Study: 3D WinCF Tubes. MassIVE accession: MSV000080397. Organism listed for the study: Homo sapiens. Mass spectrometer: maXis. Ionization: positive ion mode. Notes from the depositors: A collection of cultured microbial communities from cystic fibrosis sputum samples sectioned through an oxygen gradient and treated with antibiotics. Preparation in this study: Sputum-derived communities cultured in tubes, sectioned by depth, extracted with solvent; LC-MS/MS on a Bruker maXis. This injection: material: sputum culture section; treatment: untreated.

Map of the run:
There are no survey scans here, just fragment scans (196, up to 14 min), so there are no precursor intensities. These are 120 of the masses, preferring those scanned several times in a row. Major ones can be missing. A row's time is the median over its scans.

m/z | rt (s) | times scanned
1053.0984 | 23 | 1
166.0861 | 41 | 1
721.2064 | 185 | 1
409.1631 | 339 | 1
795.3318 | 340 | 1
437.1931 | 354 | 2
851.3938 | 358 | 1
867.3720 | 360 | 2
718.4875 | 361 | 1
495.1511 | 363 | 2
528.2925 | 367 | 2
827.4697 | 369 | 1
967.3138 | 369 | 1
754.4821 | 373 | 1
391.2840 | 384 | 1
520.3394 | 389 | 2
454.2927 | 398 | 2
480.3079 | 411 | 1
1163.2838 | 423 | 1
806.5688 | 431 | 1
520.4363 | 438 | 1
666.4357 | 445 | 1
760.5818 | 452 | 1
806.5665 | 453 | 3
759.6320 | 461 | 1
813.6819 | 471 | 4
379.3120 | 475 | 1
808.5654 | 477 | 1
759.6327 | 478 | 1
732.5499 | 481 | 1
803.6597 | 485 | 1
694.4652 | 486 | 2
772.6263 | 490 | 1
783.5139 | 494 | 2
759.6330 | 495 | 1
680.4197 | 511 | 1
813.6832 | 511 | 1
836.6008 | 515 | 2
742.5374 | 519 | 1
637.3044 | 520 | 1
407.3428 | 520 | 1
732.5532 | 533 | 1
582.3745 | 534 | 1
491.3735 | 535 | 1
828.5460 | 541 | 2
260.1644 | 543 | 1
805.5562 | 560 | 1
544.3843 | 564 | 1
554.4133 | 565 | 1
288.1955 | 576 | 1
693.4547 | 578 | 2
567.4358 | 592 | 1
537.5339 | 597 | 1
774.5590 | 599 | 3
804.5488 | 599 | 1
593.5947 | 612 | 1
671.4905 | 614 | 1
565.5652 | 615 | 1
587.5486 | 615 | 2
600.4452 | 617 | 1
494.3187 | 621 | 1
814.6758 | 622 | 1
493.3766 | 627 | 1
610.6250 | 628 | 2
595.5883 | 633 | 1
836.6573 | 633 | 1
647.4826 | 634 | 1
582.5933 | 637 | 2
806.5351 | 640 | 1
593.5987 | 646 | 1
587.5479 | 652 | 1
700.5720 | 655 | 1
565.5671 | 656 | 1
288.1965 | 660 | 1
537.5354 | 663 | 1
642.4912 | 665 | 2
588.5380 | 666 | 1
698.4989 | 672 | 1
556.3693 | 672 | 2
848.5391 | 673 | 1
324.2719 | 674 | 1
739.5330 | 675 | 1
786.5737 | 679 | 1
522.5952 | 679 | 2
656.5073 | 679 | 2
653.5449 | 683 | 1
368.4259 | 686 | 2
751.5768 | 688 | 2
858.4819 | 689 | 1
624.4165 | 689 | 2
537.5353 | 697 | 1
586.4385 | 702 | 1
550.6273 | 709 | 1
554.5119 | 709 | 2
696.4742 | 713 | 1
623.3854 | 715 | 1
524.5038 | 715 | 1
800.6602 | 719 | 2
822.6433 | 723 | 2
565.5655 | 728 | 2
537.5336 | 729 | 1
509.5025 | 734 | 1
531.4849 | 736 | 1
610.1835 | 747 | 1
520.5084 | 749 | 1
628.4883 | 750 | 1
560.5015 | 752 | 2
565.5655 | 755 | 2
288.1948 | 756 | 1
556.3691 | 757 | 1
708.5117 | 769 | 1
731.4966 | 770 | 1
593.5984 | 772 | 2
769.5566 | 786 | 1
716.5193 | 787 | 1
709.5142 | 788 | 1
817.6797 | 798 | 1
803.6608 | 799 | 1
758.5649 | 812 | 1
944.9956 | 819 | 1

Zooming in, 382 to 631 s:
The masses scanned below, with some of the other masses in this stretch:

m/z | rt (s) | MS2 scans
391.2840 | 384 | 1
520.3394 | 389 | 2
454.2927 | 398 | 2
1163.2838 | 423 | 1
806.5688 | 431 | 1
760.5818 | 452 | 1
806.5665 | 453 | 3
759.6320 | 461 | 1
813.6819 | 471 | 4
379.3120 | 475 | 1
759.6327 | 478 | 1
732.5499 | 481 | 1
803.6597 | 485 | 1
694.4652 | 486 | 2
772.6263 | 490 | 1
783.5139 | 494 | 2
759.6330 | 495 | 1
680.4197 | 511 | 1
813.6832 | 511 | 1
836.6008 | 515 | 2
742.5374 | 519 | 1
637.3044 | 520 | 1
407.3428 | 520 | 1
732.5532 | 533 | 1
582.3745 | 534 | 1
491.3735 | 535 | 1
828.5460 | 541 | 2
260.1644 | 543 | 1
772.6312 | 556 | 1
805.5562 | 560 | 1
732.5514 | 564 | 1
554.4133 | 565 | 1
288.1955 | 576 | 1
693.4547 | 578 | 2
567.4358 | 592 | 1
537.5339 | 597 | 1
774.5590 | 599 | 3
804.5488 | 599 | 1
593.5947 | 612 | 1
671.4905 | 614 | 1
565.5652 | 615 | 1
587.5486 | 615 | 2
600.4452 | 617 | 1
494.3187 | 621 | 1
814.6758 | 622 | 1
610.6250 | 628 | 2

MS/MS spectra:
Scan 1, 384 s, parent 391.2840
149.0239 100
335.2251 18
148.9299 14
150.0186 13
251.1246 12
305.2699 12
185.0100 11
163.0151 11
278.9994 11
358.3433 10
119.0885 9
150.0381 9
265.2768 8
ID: C24H39O4+; most likely C24H38O4 as [M+H]+. No structure assigned.

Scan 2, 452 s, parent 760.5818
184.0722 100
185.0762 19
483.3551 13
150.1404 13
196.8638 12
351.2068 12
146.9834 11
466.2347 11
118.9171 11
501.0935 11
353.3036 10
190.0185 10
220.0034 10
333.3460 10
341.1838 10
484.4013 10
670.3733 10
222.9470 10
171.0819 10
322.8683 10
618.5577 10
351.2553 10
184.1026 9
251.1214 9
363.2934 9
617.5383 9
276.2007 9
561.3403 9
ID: Probably PC 34:1, C42H82NO8P, as [M+H]+. Confidence 0.74.
Fragment ions:
  m/z 146.9834 C4H4O4P+
  m/z 184.0722 C5H15NO4P+
  m/z 341.1838 C18H30O4P+
  m/z 353.3036 C22H41O3+
  m/z 483.3551 C28H52O4P+
  m/z 618.5577 C36H77NO4P+

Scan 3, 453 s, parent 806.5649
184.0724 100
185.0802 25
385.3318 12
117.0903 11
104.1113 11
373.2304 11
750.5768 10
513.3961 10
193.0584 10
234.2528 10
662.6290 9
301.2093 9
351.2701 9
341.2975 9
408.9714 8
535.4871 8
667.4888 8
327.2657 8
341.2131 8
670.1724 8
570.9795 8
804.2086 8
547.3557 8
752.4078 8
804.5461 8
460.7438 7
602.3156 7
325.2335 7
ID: Fragments are those of a phosphatidylcholine. Mass fits PC 38:6, C46H80NO8P, as [M+H]+. Only the total of carbons and double bonds is known.
Fragment ions:
  m/z 117.0903 C6H13O2+
  m/z 184.0724 C5H15NO4P+
  m/z 185.0802 C9H13O4+
  m/z 325.2335 C19H33O4+
  m/z 327.2657 C23H35O+
  m/z 385.3318 C23H45O4+
  m/z 513.3961 C33H53O4+
  m/z 547.3557 C32H52O5P+
  m/z 750.5768 C44H81NO6P+ (loss of C2O2)

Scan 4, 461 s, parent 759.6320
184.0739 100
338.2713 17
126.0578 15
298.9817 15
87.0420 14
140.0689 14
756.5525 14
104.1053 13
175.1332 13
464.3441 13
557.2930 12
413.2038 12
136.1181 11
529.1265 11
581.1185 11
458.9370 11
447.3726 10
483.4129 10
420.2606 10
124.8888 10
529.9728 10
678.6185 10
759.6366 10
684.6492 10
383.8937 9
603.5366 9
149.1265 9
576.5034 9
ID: A weak lead: SM 38:1;O2, C43H87N2O6P, [M+H]+. This scan alone may not settle the call. Confidence 0.65.
Fragment ions:
  m/z 104.1053 C5H14NO+
  m/z 140.0689 C7H10NO2+
  m/z 175.1332 C9H19O3+
  m/z 447.3726 C24H52N2O3P+
  m/z 678.6185 C39H85NO5P+ (loss of C4H3NO)
  m/z 759.6366 C43H88N2O6P+ precursor

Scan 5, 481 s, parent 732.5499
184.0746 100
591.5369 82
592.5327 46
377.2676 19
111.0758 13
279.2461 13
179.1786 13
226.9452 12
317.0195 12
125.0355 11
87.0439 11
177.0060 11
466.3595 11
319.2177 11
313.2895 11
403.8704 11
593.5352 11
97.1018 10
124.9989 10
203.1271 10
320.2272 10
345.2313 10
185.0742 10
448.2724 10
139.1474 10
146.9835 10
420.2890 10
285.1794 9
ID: Ion formula probably C40H79NO8P+. Confidence 0.74. Class: Glycerophospholipids.
Fragment ions:
  m/z 87.0439 C4H7O2+
  m/z 97.1018 C7H13+
  m/z 124.9989 C2H6O4P+
  m/z 125.0355 C3H10O3P+
  m/z 139.1474 C10H19+
  m/z 146.9835 C4H4O4P+
  m/z 179.1786 C13H23+
  m/z 203.1271 C10H19O4+
  m/z 285.1794 C12H30O5P+
  m/z 313.2895 C23H37+
  m/z 377.2676 C23H37O4+
  m/z 420.2890 C21H43NO5P+
  m/z 591.5369 C38H71O4+

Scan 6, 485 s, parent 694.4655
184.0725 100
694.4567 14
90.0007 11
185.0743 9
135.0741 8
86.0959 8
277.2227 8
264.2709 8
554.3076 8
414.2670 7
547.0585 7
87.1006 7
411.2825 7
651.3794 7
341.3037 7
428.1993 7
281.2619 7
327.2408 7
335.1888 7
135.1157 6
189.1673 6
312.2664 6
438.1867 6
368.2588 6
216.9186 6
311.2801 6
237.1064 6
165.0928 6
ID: Ion formula probably C35H69NO10P+. Confidence 0.59.
Fragment ions:
  m/z 86.0959 C5H12N+
  m/z 135.1157 C10H15+
  m/z 184.0725 C5H15NO4P+
  m/z 312.2664 C22H34N+
  m/z 341.3037 C21H41O3+
  m/z 368.2588 C24H34NO2+
  m/z 411.2825 C20H44O6P+
  m/z 428.1993 C17H35NO9P+
  m/z 438.1867 C18H33NO9P+
  m/z 554.3076 C25H49NO10P+
  m/z 694.4567 C35H69NO10P+ precursor
Structure candidates for C35H69NO10P [M]+, most likely first:
  CCCCCCCCCCCC(=O)OC1C(COP(=O)(O)OCC[N+](C)(C)C)OC(OC)C1OC(=O)CCCCCCCCCCC (0.13)
  something else (0.87)

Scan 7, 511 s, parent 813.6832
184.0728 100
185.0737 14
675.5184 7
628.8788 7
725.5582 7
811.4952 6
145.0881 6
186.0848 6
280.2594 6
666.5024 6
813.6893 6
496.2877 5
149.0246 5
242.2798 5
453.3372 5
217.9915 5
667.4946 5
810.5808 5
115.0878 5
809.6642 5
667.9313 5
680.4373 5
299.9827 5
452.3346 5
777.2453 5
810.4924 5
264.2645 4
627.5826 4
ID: sphingomyelin; SM 42:2;O2; C47H93N2O6P; [M+H]+. Sum composition; the individual chains are not resolved.
Fragment ions:
  m/z 184.0728 C5H15NO4P+
  m/z 627.5826 C39H80O3P+
  m/z 813.6893 C47H94N2O6P+ precursor

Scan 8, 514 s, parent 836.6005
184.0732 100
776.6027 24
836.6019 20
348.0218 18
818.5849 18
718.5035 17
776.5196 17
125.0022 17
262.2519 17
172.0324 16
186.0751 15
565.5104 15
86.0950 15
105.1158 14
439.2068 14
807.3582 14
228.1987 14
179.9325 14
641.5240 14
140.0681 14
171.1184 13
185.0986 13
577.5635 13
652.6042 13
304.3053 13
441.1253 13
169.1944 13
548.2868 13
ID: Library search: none. Formula: undetermined. Mass differences fit H2O to 818.5849. By mass alone: 169.1944 C12H25+, 86.0950 C5H12N+.

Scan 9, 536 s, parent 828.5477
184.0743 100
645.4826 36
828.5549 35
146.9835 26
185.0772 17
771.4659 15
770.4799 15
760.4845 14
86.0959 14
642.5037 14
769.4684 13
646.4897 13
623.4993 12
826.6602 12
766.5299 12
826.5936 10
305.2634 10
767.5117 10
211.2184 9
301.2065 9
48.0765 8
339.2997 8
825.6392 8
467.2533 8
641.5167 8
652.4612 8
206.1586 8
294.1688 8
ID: Ion formula probably C46H80NNaO8P+. This spectrum alone may not be enough to confirm it. Confidence 0.54.
Fragment ions:
  m/z 86.0959 C5H12N+
  m/z 146.9835 C4H4O4P+
  m/z 652.4612 C35H68NNaO6P+
  m/z 760.4845 C41H72NNaO8P+ (loss of C5H8)
  m/z 769.4684 C43H71NaO8P+ (loss of C3H9N)
  m/z 828.5549 C46H80NNaO8P+ precursor

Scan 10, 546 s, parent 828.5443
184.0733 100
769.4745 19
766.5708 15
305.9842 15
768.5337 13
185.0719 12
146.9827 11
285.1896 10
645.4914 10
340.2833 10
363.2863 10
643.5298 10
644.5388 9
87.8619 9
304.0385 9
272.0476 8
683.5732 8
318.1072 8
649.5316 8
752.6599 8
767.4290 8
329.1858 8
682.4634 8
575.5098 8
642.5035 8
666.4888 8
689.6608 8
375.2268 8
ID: Ion formula probably C46H80NNaO8P+. Another ion of the same compound would help confirm this. Confidence 0.76.
Fragment ions:
  m/z 769.4745 C43H71NaO8P+ (loss of C3H9N)

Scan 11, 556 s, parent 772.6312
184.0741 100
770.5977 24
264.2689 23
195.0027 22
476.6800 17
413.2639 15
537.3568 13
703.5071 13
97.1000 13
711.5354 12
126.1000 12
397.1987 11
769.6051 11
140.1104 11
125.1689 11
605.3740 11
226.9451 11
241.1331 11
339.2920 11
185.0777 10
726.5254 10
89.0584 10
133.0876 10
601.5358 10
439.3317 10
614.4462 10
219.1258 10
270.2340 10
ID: Ion formula probably C43H87N3O6P+. Another ion of the same compound would help confirm this.

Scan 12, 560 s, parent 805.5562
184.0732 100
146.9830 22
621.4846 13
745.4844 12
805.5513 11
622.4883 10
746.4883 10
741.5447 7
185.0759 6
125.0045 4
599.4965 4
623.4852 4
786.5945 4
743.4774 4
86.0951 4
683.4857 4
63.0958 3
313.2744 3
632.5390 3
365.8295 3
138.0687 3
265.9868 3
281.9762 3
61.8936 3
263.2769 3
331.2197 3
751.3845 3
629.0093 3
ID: A weak lead: PC 38:7, C46H78NO8P, [M+H]+. The selected precursor is its M+1 isotope peak. Confidence 0.63.

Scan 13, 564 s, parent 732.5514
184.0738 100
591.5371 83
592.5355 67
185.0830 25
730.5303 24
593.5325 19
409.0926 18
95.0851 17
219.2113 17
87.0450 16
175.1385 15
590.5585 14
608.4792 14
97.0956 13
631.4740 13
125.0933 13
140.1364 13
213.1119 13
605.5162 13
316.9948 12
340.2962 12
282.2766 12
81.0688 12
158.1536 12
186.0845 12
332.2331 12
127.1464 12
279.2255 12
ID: Ion formula probably C40H79NO8P+. Confidence 0.81. Class: Glycerophospholipids.
Fragment ions:
  m/z 81.0688 C6H9+
  m/z 87.0450 C4H7O2+
  m/z 95.0851 C7H11+
  m/z 127.1464 C9H19+
  m/z 158.1536 C9H20NO+
  m/z 213.1119 C11H17O4+
  m/z 219.2113 C16H27+
  m/z 282.2766 C18H36NO+
  m/z 332.2331 C17H35NO3P+
  m/z 591.5371 C38H71O4+
  m/z 592.5355 C34H75NO4P+
  m/z 605.5162 C38H69O5+

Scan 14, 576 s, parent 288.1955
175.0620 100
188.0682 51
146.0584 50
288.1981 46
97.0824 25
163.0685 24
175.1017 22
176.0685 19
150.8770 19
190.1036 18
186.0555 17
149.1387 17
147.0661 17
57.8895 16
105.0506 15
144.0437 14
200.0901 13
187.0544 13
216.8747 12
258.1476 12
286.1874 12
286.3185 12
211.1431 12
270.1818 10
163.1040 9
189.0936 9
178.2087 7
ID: Ion formula C18H26NO2+; adduct and structure open. Some main peaks are unassigned, so the spectrum may be mixed.

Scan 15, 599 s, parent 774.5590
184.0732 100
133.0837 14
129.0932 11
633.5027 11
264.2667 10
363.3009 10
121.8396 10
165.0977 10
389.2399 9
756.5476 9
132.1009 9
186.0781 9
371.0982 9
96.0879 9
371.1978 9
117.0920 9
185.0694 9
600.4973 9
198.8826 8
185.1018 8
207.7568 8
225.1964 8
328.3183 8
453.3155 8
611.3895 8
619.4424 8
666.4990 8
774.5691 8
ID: C42H81NO9P+; most likely C42H80NO9P as [M+H]+. No structure assigned. This scan alone may not settle the call. Confidence 0.71.
Fragment ions:
  m/z 117.0920 C6H13O2+
  m/z 132.1009 C6H14NO2+
  m/z 184.0732 C5H15NO4P+
  m/z 264.2667 C18H34N+
  m/z 328.3183 C20H42NO2+
  m/z 453.3155 C26H45O6+
  m/z 666.4990 C35H73NO8P+
  m/z 756.5476 C42H79NO8P+ (loss of H2O)
  m/z 774.5691 C42H81NO9P+ precursor

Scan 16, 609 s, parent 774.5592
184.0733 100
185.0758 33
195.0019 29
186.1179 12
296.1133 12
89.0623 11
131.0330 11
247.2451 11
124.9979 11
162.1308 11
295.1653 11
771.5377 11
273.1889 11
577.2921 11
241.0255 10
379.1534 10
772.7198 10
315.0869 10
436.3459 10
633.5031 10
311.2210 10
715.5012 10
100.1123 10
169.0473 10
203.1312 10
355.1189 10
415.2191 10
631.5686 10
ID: Ion formula probably C42H81NO9P+. This scan alone may not settle the call.

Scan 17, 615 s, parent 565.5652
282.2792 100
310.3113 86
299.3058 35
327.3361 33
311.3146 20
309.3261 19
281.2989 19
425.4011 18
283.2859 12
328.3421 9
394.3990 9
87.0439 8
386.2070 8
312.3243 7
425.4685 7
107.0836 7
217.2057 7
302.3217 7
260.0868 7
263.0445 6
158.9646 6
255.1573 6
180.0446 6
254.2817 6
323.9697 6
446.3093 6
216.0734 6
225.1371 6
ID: [M+H]+ of C36H72N2O2; a weak lead is N-[2-(hexadecanoylamino)ethyl]octadecanamide, CCCCCCCCCCCCCCCCCC(=O)NCCNC(=O)CCCCCCCCCCCCCCC or something close to it. Confidence 0.69.
Fragment ions:
  m/z 87.0439 C4H7O2+
  m/z 254.2817 C17H36N+
  m/z 282.2792 C18H36NO+
  m/z 299.3058 C18H39N2O+
  m/z 309.3261 C20H41N2+
  m/z 310.3113 C20H40NO+
  m/z 312.3243 C20H42NO+
  m/z 327.3361 C20H43N2O+
  m/z 425.4685 C29H61O+

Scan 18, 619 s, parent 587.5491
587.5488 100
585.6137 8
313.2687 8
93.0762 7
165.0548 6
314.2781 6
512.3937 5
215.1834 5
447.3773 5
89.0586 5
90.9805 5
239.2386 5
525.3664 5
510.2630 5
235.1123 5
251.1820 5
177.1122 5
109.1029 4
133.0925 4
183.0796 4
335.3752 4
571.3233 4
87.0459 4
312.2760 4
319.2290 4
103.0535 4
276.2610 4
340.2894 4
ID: Comes out with scan 17, and together they fit one molecule, C36H72N2O2, as [M+H]+ there and [M+Na]+ here. That would make the ion C36H72N2NaO2+.

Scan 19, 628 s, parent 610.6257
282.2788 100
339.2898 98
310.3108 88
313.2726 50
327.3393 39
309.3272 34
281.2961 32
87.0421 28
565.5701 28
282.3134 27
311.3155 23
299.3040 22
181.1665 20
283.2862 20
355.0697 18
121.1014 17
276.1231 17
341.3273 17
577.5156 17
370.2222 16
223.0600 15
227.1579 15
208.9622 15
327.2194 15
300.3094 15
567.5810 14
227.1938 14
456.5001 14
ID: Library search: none. Formula: undetermined. Mass differences fit C2H7N to 565.5701. By mass alone: 121.1014 C9H13+.

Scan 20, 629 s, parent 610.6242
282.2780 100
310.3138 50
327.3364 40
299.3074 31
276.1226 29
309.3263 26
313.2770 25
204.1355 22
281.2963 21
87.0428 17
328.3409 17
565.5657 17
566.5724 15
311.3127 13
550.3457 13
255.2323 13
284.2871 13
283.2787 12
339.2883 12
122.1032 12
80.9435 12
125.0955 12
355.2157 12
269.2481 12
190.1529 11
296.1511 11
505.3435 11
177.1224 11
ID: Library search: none. Formula: undetermined. Mass differences fit C2H7N to 565.5657. By mass alone: 87.0428 C4H7O2+.

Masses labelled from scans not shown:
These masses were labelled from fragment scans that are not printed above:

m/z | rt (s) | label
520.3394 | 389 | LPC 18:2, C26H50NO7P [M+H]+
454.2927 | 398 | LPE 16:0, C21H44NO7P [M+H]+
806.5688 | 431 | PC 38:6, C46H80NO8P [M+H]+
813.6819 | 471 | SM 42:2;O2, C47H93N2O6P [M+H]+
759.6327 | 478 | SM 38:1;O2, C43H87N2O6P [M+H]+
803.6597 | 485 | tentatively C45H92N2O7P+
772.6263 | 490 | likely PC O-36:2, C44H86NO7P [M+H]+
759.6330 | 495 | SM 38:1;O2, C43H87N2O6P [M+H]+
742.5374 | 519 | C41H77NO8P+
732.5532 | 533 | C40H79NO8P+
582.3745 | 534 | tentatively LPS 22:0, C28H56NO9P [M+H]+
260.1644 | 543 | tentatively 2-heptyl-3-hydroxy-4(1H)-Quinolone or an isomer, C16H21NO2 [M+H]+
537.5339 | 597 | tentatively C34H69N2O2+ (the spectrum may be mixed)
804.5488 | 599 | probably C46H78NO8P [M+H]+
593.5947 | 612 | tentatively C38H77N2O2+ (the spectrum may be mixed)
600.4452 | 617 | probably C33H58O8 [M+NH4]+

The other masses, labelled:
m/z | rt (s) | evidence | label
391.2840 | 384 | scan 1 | probably C24H38O4 [M+H]+
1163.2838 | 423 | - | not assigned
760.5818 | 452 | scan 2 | likely PC 34:1, C42H82NO8P [M+H]+
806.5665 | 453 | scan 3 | PC 38:6, C46H80NO8P [M+H]+
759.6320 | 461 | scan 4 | tentatively SM 38:1;O2, C43H87N2O6P [M+H]+
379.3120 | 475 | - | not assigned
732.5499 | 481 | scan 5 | tentatively C40H79NO8P+
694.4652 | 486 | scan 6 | tentatively C35H69NO10P+
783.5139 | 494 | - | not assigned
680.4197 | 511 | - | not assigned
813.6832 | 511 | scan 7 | SM 42:2;O2, C47H93N2O6P [M+H]+
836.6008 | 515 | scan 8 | not assigned
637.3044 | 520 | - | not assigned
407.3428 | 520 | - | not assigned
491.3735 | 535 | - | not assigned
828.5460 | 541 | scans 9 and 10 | tentatively C46H80NNaO8P+
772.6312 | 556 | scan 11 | tentatively C43H87N3O6P+
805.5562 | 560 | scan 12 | perhaps an isotope peak of C46H79NO8P+
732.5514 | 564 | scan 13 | tentatively C40H79NO8P+
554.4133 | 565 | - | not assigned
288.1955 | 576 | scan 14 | probably C18H26NO2+ (the spectrum may be mixed)
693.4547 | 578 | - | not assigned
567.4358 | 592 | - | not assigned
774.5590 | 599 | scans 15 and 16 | probably C42H80NO9P [M+H]+
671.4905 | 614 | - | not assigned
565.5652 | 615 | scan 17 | tentatively N-[2-(hexadecanoylamino)ethyl]octadecanamide or an isomer, C36H72N2O2 [M+H]+, usually a lab contaminant
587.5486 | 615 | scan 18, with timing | probably [M+Na]+ of the molecule that gives 565.5652 (tentatively N-[2-(hexadecanoylamino)ethyl]octadecanamide or an isomer), usually a lab contaminant
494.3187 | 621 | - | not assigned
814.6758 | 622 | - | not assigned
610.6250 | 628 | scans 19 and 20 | not assigned

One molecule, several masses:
- At 615 s, 2 masses probably come from one molecule, tentatively N-[2-(hexadecanoylamino)ethyl]octadecanamide or an isomer (C36H72N2O2), usually a lab contaminant: 565.5652 [M+H]+ and 587.5486 [M+Na]+.